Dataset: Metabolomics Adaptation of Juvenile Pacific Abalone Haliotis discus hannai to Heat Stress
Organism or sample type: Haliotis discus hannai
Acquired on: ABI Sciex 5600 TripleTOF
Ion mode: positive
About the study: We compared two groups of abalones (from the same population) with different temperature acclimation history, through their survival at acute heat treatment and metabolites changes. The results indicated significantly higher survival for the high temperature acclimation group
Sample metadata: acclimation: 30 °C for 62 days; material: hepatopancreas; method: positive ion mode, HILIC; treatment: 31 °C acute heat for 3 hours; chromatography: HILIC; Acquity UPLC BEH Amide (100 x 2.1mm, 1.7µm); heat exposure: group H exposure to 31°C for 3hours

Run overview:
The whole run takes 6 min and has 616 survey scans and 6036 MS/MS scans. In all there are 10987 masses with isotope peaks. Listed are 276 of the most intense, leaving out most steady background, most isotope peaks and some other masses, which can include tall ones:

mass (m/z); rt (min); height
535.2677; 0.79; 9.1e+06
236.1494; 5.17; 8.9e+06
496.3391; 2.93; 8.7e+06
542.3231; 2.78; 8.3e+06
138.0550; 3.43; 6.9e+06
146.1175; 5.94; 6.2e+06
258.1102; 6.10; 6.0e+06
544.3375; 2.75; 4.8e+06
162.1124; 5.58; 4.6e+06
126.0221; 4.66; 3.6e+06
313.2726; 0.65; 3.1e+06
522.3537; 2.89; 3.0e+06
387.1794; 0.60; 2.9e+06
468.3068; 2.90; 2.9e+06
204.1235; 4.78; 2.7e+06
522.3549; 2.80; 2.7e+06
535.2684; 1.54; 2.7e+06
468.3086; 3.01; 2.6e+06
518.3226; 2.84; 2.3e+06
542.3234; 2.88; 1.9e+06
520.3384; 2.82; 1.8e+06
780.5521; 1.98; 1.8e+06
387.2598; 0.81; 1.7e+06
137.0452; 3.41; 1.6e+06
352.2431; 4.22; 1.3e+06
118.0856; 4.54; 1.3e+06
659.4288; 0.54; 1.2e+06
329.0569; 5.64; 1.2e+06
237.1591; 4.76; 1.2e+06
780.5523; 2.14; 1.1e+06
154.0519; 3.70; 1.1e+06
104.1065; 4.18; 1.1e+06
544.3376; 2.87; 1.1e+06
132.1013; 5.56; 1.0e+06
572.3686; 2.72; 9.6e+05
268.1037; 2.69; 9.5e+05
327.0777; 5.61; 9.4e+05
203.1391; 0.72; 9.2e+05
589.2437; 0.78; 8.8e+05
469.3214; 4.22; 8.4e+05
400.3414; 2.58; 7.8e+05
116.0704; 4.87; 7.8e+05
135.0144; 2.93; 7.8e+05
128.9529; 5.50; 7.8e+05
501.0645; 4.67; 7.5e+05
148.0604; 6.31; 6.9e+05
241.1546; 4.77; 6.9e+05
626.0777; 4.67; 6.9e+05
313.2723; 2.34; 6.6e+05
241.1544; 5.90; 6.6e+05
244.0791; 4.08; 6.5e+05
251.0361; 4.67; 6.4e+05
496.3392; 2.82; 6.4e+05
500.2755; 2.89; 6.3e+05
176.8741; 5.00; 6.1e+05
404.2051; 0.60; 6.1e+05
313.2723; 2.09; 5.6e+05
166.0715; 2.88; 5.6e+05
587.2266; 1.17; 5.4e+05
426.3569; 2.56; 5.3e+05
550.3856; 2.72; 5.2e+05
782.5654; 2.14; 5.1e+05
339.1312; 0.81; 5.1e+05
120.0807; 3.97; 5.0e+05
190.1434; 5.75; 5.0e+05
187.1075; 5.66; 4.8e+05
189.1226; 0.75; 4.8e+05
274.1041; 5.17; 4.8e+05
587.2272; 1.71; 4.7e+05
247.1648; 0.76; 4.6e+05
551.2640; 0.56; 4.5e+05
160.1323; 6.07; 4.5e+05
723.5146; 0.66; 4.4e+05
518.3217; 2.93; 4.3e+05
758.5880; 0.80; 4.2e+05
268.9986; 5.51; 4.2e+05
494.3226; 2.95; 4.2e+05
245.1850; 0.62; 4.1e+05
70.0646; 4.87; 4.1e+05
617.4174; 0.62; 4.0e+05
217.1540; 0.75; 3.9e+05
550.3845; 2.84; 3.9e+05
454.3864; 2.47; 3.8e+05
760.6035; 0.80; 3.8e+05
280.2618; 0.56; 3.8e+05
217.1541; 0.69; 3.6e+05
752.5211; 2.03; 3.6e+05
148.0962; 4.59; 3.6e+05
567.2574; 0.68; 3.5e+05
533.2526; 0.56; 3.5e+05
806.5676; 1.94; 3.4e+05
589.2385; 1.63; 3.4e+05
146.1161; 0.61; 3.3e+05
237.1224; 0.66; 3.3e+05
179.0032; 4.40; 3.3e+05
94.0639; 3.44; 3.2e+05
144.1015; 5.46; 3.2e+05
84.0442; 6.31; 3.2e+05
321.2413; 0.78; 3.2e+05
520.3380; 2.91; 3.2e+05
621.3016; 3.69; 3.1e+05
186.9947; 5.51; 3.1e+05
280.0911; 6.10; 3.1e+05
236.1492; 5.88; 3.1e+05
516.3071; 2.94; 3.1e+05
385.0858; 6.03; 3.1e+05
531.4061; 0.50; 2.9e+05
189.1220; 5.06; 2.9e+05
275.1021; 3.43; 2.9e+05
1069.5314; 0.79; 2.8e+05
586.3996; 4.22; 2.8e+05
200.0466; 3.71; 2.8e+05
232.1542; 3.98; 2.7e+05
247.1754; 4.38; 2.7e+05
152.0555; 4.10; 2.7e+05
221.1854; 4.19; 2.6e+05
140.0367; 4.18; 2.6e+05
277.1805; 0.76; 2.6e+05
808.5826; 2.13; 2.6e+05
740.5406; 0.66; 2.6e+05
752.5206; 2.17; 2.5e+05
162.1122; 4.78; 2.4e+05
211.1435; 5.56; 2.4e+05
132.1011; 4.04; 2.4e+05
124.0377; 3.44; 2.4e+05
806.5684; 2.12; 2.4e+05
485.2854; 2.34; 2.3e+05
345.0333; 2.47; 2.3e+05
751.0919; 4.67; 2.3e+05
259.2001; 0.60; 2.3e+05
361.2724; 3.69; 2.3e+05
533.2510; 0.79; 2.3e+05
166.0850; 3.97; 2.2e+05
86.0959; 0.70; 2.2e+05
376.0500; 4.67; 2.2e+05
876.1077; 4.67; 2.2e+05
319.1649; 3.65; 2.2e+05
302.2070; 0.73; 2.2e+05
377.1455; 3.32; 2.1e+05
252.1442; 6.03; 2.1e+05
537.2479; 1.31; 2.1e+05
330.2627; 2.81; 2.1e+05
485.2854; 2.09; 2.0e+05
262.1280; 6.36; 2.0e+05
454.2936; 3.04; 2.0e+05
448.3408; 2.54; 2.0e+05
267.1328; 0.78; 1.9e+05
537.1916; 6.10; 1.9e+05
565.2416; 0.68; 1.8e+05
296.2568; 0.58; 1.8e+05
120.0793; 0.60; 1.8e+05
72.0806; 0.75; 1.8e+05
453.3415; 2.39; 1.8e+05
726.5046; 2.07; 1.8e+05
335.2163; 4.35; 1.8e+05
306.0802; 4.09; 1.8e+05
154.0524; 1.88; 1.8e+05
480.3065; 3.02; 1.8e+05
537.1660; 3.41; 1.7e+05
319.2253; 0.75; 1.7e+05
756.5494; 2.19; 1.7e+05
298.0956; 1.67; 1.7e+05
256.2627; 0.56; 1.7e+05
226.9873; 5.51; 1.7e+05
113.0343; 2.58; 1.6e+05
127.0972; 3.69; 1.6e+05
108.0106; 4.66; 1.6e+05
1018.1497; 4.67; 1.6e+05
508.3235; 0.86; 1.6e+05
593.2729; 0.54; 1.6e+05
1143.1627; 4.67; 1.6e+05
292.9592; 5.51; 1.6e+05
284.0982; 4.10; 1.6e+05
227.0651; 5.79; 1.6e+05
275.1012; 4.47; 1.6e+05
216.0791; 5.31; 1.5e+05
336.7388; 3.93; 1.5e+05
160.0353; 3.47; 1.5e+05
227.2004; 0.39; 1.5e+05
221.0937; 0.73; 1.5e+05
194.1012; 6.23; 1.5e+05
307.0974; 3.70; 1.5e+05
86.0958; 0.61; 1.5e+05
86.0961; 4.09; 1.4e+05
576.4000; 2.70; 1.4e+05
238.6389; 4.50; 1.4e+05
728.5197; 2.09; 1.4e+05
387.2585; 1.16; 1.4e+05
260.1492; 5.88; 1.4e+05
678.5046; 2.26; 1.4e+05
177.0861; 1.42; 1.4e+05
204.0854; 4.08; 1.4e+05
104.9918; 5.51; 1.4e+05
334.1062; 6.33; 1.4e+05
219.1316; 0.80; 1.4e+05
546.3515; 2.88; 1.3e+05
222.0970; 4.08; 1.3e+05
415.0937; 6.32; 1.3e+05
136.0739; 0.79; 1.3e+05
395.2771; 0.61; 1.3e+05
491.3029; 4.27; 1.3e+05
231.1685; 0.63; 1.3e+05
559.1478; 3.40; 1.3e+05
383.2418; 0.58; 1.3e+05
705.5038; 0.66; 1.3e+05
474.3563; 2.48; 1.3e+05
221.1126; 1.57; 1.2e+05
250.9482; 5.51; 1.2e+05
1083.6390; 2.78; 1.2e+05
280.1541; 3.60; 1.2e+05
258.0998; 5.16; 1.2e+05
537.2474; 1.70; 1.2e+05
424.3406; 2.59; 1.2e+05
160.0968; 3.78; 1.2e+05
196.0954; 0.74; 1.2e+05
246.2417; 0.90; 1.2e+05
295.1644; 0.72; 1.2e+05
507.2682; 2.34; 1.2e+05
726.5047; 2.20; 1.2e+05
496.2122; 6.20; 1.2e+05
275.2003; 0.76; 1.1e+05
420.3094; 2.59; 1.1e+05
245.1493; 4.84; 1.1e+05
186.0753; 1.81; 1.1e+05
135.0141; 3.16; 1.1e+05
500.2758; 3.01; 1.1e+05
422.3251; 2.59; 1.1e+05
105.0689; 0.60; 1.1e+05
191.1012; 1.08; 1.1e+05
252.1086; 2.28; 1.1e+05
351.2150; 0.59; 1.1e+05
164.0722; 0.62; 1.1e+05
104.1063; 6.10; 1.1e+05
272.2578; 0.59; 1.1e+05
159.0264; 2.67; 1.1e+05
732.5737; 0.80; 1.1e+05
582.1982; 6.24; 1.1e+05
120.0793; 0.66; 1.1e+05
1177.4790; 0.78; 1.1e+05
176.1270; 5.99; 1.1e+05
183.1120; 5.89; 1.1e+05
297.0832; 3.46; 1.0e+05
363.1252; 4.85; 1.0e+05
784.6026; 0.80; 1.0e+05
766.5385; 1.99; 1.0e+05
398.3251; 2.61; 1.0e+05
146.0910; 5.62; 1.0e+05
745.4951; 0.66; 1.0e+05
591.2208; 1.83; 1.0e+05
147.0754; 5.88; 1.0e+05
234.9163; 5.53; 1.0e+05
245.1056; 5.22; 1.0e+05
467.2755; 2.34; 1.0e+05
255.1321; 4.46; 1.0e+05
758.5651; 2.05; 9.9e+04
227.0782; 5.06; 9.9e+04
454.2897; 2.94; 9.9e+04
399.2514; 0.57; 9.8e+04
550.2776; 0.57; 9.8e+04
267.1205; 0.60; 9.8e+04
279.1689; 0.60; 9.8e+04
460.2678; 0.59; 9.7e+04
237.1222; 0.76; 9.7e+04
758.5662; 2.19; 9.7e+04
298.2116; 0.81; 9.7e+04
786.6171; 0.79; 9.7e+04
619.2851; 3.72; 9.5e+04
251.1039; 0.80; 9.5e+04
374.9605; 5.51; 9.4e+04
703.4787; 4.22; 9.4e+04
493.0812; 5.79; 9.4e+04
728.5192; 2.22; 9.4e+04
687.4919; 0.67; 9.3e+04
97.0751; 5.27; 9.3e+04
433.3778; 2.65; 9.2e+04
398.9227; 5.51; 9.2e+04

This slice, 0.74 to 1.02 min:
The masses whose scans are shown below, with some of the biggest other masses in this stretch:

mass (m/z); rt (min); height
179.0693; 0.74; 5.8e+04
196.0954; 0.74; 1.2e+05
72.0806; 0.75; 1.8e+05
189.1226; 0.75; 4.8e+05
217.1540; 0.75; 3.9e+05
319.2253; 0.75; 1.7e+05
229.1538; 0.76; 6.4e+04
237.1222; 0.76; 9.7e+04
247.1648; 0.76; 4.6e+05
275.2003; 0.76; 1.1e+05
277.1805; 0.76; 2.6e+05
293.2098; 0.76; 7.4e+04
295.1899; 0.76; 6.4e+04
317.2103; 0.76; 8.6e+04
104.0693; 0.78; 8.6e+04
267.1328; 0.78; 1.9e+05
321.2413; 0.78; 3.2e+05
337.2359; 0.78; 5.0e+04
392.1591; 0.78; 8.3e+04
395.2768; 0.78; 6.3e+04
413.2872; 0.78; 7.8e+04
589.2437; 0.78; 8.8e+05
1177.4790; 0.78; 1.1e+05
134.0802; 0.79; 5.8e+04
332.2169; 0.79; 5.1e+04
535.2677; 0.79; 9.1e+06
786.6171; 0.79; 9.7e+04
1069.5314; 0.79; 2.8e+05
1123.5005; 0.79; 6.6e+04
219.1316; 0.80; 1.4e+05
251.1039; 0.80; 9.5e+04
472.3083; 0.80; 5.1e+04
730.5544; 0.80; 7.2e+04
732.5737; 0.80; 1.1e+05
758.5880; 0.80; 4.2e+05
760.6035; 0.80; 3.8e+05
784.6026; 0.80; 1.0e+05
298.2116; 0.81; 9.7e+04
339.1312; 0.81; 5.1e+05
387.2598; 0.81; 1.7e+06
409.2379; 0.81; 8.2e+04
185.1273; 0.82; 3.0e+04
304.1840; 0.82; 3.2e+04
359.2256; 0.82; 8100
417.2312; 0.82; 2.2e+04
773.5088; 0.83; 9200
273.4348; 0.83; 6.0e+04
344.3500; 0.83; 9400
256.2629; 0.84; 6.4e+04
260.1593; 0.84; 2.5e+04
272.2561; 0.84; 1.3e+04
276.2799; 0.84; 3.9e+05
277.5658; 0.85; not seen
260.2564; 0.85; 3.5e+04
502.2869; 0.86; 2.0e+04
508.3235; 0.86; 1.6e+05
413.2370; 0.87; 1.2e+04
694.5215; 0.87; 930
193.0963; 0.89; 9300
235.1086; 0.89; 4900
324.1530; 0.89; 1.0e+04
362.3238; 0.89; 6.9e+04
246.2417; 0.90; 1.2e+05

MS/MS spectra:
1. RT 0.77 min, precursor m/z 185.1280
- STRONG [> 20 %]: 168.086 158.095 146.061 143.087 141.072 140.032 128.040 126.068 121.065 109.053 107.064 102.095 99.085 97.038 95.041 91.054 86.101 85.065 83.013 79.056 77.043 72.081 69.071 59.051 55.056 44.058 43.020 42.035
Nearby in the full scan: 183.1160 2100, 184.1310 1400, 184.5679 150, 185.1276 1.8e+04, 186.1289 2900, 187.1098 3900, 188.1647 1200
Tentative composition C9H17N2O2+. This spectrum alone may not be enough to confirm it. Much of the strong signal is not assigned to this ion.

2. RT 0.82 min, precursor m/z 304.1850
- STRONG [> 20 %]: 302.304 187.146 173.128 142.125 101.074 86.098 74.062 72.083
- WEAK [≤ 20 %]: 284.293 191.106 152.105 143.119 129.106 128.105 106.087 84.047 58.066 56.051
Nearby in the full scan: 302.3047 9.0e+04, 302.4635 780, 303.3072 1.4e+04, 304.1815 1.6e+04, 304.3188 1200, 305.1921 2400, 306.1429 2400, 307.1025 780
C13H26N3O5+; most likely C13H25N3O5 as [M+H]+. No structure assigned.
Peak formulas, by exact mass: 56.051 C3H6N+ | 58.066 C3H8N+ | 72.083 C4H10N+ | 86.098 C5H12N+ | 106.087 C4H12NO2+ loss of C9H14N2O3 | 142.125 C8H16NO+ loss of C5H10N2O4 | 143.119 C7H15N2O+ loss of C6H11NO4 | 152.105 C4H14N3O3+ loss of C9H12O2 | 173.128 C8H17N2O2+ loss of C5H9NO3 | 187.146 C9H19N2O2+ loss of C4H7NO3

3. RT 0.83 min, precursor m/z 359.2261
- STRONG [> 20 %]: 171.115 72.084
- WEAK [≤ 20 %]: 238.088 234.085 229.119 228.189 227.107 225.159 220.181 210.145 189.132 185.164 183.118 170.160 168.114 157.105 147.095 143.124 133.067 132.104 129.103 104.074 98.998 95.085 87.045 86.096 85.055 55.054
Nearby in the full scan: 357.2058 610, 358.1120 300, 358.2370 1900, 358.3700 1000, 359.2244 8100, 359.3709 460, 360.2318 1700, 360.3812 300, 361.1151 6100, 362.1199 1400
Tentative composition C16H31N4O5+. This spectrum alone may not be enough to confirm it. Much of the strong signal is not assigned to this ion.

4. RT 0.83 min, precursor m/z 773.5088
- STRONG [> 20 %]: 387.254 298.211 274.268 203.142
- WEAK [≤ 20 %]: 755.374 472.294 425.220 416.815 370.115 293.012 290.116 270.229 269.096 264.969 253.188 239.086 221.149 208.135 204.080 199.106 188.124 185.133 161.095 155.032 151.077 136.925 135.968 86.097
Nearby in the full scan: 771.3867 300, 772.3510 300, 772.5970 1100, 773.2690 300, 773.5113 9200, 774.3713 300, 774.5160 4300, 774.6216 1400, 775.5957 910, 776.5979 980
C36H69N8O10+; most likely C18H34N4O5 as [2M+H]+. No structure assigned. This ion alone may not settle the call.
Peak formulas, by exact mass: 86.097 C5H12N+ | 151.077 C9H11O2+ | 185.133 C14H17+ | 203.142 C9H19N2O3+ | 208.135 C12H18NO2+ | 264.969 C4HN4O10+ | 298.211 C10H28N5O5+

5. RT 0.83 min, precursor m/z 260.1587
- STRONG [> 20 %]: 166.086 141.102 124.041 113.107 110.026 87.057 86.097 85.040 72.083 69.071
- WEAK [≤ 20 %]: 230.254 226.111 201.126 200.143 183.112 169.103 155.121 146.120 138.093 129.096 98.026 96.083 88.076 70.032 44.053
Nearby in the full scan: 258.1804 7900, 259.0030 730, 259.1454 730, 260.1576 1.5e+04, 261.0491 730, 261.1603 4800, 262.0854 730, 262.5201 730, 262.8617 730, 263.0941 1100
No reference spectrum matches. No formula scored well. Fragments with one fitting formula: 146.120 C7H16NO2+, 113.107 C6H13N2+, 86.097 C5H12N+, 85.040 C3H5N2O+, 72.083 C4H10N+. Commonly read as 86.097 (leucine or isoleucine immonium), though other structures fit.

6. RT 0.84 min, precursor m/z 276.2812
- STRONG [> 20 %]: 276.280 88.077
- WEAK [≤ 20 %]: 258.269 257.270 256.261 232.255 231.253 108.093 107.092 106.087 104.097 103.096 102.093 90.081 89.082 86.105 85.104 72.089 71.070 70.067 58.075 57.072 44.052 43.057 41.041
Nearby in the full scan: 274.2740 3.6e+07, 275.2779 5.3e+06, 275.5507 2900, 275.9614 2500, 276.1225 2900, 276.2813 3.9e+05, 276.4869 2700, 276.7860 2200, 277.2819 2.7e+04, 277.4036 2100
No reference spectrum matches. No formula scored well. Fragments with one fitting formula: 70.067 C4H8N+. Commonly read as 70.067 (proline immonium), though other structures fit.

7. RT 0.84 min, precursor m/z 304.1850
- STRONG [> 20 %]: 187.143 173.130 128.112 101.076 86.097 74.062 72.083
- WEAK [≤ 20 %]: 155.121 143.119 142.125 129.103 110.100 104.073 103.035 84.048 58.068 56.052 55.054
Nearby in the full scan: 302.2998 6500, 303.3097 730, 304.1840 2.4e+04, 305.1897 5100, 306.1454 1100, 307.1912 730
C13H26N3O5+; most likely C13H25N3O5 as [M+H]+. No structure assigned.
Peak formulas, by exact mass: 55.054 C4H7+ | 72.083 C4H10N+ | 86.097 C5H12N+ | 104.073 C4H10NO2+ | 129.103 C6H13N2O+ loss of C7H13NO4 | 142.125 C8H16NO+ loss of C5H10N2O4 | 143.119 C7H15N2O+ loss of C6H11NO4 | 173.130 C8H17N2O2+ loss of C5H9NO3

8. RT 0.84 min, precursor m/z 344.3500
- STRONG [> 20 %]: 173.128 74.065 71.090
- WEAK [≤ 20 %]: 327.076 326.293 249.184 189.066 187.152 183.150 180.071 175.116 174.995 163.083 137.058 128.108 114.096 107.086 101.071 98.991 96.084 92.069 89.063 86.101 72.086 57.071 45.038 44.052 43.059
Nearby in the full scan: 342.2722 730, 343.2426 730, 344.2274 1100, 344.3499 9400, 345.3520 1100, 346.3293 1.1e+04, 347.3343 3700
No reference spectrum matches. No formula scored well. Fragments with one fitting formula: 101.071 C4H9N2O+, 57.071 C4H9+.

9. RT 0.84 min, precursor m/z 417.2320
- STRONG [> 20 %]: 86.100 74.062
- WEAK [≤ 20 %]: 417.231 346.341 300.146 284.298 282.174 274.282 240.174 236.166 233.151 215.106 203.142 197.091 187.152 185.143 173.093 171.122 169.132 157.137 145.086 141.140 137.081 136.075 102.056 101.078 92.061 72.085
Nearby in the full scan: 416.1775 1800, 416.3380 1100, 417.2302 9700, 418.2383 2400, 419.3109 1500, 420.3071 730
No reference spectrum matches. No formula scored well. Fragments with one fitting formula: 141.140 C8H17N2+, 102.056 C4H8NO2+.

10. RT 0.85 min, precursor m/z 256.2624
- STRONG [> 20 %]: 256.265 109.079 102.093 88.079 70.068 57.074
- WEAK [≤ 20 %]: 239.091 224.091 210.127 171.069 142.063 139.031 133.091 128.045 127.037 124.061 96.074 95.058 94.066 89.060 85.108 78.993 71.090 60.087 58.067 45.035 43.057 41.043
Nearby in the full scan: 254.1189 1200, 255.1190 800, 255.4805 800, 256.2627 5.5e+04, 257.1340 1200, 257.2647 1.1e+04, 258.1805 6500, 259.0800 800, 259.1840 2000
Tentative composition C16H34NO+. Much of the strong signal is not assigned to this ion.

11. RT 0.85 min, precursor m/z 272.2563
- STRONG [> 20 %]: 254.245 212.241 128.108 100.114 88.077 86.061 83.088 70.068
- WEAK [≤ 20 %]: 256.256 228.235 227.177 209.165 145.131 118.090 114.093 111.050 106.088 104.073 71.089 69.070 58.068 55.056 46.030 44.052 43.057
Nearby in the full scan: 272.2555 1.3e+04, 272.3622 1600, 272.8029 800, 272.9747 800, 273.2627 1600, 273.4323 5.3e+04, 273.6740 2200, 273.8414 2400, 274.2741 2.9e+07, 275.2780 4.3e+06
Composition C16H34NO2+; not identified further.
Ranked candidates for C16H33NO2 [M+H]+: 0.33 delmopinol, CCCC(CCC)CCCC1COCCN1CCO | 0.67 none of these
Peak formulas, by exact mass: 46.030 CH4NO+ | 69.070 C5H9+ | 86.061 C4H8NO+ loss of C12H26O | 88.077 C4H10NO+ loss of C12H24O | 100.114 C6H14N+ loss of C10H20O2 | 104.073 C4H10NO2+ loss of C12H24 | 106.088 C4H12NO2+ loss of C12H22 | 114.093 C6H12NO+ loss of C10H22O | 128.108 C7H14NO+ loss of C9H20O | 212.241 C14H30N+ loss of C2H4O2 | 228.235 C14H30NO+ loss of C2H4O

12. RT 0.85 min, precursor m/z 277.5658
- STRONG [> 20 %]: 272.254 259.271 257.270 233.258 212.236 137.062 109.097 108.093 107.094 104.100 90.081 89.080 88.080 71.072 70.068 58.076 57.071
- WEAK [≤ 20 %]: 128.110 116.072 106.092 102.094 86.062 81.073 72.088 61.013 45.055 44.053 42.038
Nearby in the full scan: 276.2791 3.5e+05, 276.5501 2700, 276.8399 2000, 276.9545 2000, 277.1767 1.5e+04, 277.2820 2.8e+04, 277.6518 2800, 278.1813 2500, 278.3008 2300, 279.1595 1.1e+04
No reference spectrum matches. No formula scored well. Fragments with one fitting formula: 57.071 C4H9+.

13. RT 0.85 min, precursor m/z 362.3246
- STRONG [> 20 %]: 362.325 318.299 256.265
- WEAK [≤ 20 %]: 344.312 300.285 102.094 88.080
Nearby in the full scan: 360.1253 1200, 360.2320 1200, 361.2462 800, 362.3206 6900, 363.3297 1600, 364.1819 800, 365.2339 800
C20H44NO4+; most likely C20H43NO4 as [M+H]+. No structure assigned. A better scan would help confirm this.
Ranked candidates for C20H43NO4 [M+H]+: 0.14 CCCCCCCCCCCCN(CCO)CCOCCOCCO (in silico) | 0.05 CCCCCCCCCCCCN(CCOCCO)CCOCCO | 0.81 none of these
Peak formulas, by exact mass: 256.265 C16H34NO+ loss of C4H10O3

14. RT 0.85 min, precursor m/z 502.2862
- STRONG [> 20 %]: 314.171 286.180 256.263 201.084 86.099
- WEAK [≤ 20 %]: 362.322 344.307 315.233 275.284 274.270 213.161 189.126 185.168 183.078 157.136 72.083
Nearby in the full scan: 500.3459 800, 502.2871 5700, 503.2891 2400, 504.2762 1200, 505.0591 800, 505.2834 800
Tentative composition C22H40N5O8+. This spectrum alone may not be enough to confirm it.
Peak formulas, by exact mass: 72.083 C4H10N+ | 86.099 C5H12N+ | 157.136 C8H17N2O+ | 183.078 C8H11N2O3+ | 185.168 C10H21N2O+ | 189.126 C8H17N2O3+ | 213.161 C11H21N2O2+ | 275.284 C14H35N4O+ | 286.180 C13H24N3O4+

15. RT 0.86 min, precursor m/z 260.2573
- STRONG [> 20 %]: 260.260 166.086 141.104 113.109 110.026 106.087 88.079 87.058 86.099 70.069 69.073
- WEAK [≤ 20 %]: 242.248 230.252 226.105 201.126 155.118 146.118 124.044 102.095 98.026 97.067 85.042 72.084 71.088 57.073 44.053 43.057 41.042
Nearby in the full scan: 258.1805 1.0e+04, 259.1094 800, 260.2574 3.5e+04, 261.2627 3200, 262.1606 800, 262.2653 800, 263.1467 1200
Composition C15H34NO2+; not identified further. Much of the strong signal is not assigned to this ion.

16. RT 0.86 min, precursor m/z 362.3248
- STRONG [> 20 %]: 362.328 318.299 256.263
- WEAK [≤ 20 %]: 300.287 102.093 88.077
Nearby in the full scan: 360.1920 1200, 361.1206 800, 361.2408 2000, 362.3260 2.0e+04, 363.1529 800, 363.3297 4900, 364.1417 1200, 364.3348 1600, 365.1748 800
C20H44NO4+; most likely C20H43NO4 as [M+H]+. No structure assigned.
Ranked candidates for C20H43NO4 [M+H]+: 0.15 CCCCCCCCCCCCN(CCO)CCOCCOCCO (in silico) | 0.06 CCCCCCCCCCCCN(CCOCCO)CCOCCO | 0.79 none of these
Peak formulas, by exact mass: 88.077 C4H10NO+ | 102.093 C5H12NO+ | 256.263 C16H34NO+ loss of C4H10O3 | 362.328 C20H44NO4+ (precursor)

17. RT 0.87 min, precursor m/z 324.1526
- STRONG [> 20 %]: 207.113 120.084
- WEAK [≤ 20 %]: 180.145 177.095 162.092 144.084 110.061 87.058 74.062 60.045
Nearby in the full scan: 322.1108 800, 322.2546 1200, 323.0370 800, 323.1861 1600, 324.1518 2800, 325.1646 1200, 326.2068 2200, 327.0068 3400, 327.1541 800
Composition C15H22N3O5+; not identified further. A better scan would help confirm this. Much of the strong signal is not assigned to this ion.

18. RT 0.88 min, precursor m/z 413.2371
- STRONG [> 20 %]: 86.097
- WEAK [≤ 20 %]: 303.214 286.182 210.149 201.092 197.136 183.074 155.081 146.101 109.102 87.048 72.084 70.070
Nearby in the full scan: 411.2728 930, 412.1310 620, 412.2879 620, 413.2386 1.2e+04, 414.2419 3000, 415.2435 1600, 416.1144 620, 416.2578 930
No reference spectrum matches. No formula scored well. Fragments with one fitting formula: 109.102 C8H13+, 86.097 C5H12N+. Commonly read as 86.097 (leucine or isoleucine immonium), though other structures fit.

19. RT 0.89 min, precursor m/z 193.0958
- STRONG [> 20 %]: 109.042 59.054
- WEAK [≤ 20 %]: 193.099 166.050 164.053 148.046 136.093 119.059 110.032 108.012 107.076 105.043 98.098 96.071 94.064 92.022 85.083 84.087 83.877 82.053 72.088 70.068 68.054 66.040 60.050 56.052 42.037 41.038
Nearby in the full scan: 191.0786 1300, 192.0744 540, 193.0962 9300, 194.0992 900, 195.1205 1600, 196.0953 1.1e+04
Tentative composition C8H14N2NaO2+. This ion alone may not settle the call. Much of the strong signal is not assigned to this ion.

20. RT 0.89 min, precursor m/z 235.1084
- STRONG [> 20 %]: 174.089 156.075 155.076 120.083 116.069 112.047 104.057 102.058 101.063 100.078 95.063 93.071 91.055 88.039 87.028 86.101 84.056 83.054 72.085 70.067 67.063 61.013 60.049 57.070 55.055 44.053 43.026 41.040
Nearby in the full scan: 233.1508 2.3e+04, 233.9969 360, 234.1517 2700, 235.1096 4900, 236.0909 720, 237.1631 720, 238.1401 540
Composition C9H19N2O3S+; not identified further. A better scan would help confirm this. Much of the strong signal is not assigned to this ion.

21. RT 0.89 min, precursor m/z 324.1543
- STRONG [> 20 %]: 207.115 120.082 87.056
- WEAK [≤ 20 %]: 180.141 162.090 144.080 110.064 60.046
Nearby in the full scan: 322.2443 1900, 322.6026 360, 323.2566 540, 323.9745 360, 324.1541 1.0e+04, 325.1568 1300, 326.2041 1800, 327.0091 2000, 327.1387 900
Tentatively Ser-Phe-Ala, CC(NC(=O)C(Cc1ccccc1)NC(=O)C(N)CO)C(=O)O or a related isomer (C15H21N3O5, [M+H]+).
Ranked candidates for C15H21N3O5 [M+H]+: 0.38 Ser-Phe-Ala, CC(NC(=O)C(Cc1ccccc1)NC(=O)C(N)CO)C(=O)O | 0.62 none of these
Peak formulas, by exact mass: 87.056 C3H7N2O+ | 120.082 C8H10N+ | 180.141 C11H18NO+ loss of C4H4N2O4 | 207.115 C11H15N2O2+ loss of C4H7NO3

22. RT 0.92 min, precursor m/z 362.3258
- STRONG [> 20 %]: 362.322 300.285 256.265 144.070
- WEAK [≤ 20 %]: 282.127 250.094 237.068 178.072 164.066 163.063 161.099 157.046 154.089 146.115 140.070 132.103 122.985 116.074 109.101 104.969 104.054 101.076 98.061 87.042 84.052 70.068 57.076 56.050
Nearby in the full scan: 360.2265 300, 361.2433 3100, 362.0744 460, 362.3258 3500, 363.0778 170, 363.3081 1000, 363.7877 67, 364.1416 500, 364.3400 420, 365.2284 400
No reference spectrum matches. No formula scored well. Fragments with one fitting formula: 154.089 C8H12NO2+, 56.050 C3H6N+.

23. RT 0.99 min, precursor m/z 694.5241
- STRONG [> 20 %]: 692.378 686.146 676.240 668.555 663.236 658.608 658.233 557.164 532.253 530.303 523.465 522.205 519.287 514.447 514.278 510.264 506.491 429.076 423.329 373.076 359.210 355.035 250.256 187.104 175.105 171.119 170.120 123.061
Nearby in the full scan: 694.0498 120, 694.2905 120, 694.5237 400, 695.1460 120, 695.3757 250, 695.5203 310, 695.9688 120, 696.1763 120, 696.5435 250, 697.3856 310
Tentative composition C38H73NNaO8+. This ion alone may not settle the call.

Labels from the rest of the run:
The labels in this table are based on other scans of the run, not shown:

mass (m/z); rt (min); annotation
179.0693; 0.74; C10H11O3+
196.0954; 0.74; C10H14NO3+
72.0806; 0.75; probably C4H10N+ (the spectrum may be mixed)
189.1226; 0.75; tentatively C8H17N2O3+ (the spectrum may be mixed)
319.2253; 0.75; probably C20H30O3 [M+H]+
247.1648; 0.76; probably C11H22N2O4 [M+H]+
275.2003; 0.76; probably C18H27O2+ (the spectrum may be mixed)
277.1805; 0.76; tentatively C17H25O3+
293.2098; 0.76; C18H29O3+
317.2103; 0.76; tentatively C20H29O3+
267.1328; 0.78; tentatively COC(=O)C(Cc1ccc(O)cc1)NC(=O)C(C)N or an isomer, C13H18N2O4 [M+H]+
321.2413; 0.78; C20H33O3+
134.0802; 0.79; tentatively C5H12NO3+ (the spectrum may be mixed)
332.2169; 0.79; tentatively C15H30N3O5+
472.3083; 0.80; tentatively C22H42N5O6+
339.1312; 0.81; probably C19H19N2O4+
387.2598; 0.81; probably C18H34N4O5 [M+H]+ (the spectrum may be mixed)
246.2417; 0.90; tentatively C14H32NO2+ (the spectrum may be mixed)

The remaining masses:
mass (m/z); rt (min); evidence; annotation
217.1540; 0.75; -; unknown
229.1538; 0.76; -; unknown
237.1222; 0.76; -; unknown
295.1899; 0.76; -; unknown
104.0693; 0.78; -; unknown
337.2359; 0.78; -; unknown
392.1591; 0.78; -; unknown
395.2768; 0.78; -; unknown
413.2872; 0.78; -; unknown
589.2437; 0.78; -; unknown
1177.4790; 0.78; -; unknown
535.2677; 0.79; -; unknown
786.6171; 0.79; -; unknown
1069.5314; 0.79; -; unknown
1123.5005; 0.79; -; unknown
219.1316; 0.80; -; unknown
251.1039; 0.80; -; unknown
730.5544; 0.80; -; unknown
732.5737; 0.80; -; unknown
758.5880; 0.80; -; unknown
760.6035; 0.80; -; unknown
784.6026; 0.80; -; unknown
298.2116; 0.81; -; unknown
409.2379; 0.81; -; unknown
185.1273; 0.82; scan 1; tentatively C9H17N2O2+ (the spectrum may be mixed)
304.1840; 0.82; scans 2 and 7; probably C13H25N3O5 [M+H]+
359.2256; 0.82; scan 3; tentatively C16H31N4O5+ (the spectrum may be mixed)
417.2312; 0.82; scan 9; unknown
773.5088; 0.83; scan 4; probably C18H34N4O5 [2M+H]+
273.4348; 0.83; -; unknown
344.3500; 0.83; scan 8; unknown
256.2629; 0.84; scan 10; tentatively C16H34NO+ (the spectrum may be mixed)
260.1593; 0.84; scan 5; unknown
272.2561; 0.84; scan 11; C16H34NO2+
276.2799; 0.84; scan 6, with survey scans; probably an isotope peak of 274.2740
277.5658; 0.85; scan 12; unknown
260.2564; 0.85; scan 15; probably C15H34NO2+ (the spectrum may be mixed)
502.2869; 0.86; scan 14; tentatively C22H40N5O8+
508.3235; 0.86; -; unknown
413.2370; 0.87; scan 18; unknown
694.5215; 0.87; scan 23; tentatively C38H73NNaO8+
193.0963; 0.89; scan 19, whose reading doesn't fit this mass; unknown
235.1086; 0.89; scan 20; probably C9H19N2O3S+ (the spectrum may be mixed)
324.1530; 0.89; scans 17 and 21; tentatively Ser-Phe-Ala or an isomer, C15H21N3O5 [M+H]+
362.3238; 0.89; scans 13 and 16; probably C20H43NO4 [M+H]+